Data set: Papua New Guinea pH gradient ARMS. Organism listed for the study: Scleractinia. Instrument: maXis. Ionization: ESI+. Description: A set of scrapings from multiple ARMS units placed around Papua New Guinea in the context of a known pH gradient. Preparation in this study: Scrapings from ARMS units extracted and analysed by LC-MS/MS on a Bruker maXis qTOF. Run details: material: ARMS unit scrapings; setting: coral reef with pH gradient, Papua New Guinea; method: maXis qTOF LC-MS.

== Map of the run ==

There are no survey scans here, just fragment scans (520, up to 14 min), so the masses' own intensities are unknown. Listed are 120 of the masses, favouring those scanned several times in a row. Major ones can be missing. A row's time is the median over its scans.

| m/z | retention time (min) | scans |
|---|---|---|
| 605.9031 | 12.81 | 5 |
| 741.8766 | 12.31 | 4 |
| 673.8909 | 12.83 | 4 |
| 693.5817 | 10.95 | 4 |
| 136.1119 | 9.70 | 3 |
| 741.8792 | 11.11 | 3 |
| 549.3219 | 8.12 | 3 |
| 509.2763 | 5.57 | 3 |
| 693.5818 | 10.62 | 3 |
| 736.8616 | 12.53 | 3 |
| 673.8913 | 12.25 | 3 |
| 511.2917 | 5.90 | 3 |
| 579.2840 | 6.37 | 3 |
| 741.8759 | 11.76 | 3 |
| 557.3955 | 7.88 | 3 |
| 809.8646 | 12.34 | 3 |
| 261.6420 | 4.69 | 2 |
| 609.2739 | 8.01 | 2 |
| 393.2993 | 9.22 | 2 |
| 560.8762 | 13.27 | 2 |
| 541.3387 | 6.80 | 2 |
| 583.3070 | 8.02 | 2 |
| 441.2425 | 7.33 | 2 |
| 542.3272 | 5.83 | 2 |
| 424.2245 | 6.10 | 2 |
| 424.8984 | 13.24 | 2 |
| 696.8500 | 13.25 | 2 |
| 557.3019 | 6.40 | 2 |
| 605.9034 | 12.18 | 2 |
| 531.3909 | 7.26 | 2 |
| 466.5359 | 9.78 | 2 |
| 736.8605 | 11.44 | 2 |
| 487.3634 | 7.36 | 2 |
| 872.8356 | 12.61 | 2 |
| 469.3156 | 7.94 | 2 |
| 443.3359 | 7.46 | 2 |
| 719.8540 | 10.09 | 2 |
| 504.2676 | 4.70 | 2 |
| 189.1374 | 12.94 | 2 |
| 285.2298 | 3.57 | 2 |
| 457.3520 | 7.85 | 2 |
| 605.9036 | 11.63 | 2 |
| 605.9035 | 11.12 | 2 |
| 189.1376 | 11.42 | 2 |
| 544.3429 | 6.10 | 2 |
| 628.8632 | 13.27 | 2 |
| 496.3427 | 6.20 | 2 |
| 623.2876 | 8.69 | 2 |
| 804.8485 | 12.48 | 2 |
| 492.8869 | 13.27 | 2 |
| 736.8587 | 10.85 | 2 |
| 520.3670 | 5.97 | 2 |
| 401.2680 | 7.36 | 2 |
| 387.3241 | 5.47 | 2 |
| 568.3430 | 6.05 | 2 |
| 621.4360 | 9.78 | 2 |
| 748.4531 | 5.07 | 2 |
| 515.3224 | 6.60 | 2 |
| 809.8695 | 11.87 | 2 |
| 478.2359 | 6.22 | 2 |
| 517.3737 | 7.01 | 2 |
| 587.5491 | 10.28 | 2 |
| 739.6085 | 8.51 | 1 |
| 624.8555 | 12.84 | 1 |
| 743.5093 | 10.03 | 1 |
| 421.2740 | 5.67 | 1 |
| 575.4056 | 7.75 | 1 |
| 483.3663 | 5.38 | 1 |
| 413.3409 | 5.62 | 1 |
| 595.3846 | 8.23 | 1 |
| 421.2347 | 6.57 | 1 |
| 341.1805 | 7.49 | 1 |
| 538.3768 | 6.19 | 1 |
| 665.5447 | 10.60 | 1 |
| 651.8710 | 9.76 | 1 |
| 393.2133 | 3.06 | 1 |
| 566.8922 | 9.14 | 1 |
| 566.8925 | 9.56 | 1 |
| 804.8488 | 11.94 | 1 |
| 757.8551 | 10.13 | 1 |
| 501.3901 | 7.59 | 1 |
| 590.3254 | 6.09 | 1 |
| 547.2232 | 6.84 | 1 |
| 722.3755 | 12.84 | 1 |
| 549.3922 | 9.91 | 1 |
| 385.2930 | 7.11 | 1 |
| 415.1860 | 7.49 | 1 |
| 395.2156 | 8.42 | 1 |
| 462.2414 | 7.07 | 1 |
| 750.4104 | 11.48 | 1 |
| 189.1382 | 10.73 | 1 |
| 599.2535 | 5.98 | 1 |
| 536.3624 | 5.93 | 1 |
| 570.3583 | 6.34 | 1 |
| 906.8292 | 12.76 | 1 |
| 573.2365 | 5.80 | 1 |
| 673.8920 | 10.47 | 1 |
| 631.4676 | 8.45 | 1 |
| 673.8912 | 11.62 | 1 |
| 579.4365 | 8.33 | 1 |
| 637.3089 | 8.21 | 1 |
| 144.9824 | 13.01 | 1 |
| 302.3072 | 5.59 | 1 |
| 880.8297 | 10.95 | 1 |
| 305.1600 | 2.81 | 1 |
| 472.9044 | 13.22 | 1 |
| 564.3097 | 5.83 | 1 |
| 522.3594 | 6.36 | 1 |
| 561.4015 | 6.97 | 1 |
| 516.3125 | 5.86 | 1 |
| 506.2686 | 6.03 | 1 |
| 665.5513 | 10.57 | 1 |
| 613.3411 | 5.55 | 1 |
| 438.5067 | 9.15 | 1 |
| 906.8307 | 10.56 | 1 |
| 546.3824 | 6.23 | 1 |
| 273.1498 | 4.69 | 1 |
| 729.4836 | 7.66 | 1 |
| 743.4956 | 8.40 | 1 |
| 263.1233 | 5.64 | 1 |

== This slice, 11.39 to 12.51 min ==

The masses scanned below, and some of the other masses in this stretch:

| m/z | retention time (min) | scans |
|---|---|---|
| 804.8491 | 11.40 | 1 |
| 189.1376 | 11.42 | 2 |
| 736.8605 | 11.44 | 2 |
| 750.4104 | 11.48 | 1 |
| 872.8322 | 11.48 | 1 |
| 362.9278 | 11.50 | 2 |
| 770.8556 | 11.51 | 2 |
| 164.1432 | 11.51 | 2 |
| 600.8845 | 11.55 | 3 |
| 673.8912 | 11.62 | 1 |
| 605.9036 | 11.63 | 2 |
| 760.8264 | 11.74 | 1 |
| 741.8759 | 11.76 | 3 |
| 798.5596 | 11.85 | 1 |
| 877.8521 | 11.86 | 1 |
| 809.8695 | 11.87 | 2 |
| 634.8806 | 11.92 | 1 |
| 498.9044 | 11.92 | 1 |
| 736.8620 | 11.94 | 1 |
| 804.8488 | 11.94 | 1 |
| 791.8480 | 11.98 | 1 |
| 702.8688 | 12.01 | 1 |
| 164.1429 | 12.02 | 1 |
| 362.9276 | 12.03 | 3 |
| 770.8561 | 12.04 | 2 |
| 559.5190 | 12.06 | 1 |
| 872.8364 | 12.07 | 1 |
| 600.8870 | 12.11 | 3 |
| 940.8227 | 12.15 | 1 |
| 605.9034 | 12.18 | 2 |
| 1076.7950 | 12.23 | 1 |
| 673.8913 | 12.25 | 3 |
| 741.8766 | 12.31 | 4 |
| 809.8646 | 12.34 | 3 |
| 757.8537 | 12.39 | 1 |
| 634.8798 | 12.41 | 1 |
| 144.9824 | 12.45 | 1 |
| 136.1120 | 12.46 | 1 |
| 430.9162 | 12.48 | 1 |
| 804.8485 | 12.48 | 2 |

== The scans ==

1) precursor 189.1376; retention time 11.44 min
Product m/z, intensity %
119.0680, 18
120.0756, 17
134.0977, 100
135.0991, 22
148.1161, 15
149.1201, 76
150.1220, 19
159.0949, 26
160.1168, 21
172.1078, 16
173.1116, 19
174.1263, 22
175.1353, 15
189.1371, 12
Best ion formula, uncertain: C12H17N2+. A better scan would help confirm this.

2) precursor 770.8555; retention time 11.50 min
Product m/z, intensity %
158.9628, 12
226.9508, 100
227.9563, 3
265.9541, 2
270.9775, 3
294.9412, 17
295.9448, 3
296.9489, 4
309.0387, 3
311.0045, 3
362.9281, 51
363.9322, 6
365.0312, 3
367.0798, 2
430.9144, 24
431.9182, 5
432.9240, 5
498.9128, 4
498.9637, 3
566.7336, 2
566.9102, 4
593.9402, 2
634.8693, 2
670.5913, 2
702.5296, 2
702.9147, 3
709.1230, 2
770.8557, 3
Reads as salt cluster ion. A better scan would help confirm this.

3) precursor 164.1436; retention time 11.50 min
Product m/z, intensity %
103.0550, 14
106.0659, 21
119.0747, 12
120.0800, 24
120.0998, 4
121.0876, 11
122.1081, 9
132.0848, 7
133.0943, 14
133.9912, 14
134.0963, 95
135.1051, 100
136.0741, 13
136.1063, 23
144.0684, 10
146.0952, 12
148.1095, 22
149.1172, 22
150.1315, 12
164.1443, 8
C11H18N+; most likely C11H17N as [M+H]+. No structure assigned. A better scan would help confirm this.
Annotated peaks: 164.1443 precursor; 134.0963 C9H12N+ (C2H6 lost); 120.0800 C8H10N+ (C3H8 lost); 106.0659 C7H8N+ (C4H10 lost)

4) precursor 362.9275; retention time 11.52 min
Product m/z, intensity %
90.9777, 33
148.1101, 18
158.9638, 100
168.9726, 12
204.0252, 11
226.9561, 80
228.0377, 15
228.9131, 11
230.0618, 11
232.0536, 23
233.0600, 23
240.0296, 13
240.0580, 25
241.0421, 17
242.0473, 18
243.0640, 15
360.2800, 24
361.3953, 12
Reads as salt cluster ion. A better scan would help confirm this.

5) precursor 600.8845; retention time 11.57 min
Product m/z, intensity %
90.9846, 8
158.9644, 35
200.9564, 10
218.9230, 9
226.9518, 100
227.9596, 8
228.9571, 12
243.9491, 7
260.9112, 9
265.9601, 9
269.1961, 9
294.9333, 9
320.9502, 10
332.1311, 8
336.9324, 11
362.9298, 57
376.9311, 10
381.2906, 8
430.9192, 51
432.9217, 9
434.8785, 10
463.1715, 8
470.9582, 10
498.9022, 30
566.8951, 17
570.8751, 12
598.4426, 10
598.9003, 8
Reads as inorganic or metal-containing ion.

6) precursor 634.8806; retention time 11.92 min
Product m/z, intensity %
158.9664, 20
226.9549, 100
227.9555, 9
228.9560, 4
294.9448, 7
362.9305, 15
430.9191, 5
Reads as salt cluster ion.

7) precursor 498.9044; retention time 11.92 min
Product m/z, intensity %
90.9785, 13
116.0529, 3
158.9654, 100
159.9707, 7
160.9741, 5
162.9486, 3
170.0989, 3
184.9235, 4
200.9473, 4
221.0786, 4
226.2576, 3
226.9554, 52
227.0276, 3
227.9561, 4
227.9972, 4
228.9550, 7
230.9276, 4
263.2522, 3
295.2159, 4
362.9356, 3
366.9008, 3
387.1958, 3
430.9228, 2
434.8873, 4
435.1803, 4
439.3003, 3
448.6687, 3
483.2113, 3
Reads as salt cluster ion.

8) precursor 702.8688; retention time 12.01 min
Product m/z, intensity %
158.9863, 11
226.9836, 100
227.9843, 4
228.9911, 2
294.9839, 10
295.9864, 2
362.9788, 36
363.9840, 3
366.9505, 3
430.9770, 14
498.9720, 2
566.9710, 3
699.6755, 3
Reads as salt cluster ion. A better scan would help confirm this.

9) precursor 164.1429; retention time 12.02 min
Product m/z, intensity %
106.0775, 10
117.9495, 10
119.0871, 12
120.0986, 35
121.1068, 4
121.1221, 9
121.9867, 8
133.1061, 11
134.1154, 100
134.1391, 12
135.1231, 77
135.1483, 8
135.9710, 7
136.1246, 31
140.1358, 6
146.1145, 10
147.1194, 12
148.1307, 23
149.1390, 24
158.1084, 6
Best ion formula, uncertain: C11H18N+. A better scan would help confirm this. Much of the strong signal is not assigned to this ion.

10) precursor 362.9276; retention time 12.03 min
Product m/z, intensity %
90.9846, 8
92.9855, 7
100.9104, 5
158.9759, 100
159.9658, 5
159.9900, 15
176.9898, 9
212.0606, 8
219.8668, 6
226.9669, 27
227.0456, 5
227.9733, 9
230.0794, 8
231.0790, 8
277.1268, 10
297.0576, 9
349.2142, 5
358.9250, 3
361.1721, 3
Reads as salt cluster ion. A better scan would help confirm this.

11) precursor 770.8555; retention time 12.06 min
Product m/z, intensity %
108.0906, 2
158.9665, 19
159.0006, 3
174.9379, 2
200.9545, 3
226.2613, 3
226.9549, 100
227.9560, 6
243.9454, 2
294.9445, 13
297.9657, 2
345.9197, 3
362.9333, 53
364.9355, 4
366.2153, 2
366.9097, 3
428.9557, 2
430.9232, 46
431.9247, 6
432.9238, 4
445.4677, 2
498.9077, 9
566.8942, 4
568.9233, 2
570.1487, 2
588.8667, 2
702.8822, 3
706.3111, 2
Reads as salt cluster ion. A better scan would help confirm this.

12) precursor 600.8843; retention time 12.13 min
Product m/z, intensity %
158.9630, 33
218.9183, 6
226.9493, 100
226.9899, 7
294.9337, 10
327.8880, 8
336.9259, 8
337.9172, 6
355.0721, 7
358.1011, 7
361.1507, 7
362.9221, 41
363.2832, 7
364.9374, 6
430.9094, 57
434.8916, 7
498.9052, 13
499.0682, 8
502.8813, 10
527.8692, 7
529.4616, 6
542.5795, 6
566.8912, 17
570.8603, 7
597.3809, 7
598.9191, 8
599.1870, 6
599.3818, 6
Reads as inorganic or metal-containing ion. A better scan would help confirm this.

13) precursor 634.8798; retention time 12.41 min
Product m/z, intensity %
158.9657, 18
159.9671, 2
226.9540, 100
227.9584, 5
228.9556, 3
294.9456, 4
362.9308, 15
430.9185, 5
Reads as salt cluster ion.

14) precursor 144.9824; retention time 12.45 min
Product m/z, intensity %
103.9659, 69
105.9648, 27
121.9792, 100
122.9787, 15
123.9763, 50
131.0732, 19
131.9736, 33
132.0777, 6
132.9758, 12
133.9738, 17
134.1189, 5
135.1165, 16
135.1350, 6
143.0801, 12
Reads as inorganic or metal-containing ion.

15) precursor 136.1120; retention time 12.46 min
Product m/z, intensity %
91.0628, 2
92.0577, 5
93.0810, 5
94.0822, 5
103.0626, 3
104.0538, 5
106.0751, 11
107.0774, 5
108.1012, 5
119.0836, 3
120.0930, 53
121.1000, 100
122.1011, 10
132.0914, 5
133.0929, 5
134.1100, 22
The ion is C9H14N+. A better scan would help confirm this.

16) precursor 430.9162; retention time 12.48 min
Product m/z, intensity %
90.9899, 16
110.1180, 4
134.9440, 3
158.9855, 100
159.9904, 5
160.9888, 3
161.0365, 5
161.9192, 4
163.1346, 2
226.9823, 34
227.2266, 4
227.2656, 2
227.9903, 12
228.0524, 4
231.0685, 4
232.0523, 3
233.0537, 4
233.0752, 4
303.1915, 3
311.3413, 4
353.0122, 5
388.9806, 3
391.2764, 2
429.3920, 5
Reads as salt cluster ion. A better scan would help confirm this.

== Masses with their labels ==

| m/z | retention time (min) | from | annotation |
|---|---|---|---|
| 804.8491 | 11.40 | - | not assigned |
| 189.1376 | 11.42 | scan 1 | tentatively C12H17N2+ |
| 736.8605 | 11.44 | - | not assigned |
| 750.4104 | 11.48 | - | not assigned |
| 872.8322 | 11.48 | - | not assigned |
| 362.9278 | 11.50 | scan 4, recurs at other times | probably a salt cluster ion (perhaps background, or a peak's tail) |
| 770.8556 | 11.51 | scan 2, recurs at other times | probably a salt cluster ion (perhaps background, or a peak's tail) |
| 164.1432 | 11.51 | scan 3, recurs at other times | probably C11H17N [M+H]+ (perhaps background, or a peak's tail) |
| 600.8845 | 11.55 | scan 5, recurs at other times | probably an inorganic or metal-containing ion (perhaps background, or a peak's tail) |
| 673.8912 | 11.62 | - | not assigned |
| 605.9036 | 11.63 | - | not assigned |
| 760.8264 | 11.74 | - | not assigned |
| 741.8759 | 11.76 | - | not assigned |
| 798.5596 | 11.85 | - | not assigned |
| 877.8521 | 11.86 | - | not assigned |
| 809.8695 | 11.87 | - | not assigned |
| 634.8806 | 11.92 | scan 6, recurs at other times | probably a salt cluster ion (perhaps background, or a peak's tail) |
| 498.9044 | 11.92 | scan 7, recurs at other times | probably a salt cluster ion (perhaps background, or a peak's tail) |
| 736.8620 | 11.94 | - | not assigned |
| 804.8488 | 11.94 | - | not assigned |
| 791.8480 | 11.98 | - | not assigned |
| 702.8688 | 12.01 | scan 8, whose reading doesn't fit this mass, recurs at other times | not assigned (perhaps background, or a peak's tail) |
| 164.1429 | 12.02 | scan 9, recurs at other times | tentatively C11H18N+ (the spectrum may be mixed) (perhaps background, or a peak's tail) |
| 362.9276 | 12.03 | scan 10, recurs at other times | probably a salt cluster ion (perhaps background, or a peak's tail) |
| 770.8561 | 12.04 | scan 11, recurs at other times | probably a salt cluster ion (perhaps background, or a peak's tail) |
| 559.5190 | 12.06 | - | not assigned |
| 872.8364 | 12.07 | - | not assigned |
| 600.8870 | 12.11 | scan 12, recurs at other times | probably an inorganic or metal-containing ion (perhaps background, or a peak's tail) |
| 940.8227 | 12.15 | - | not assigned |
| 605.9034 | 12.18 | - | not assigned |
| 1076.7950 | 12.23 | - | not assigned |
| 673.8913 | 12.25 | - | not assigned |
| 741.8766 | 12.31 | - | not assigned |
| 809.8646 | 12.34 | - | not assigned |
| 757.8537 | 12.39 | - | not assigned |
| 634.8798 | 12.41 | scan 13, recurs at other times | probably a salt cluster ion (perhaps background, or a peak's tail) |
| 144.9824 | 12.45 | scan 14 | probably an inorganic or metal-containing ion |
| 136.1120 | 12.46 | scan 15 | probably C9H14N+ |
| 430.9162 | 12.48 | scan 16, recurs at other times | probably a salt cluster ion (perhaps background, or a peak's tail) |
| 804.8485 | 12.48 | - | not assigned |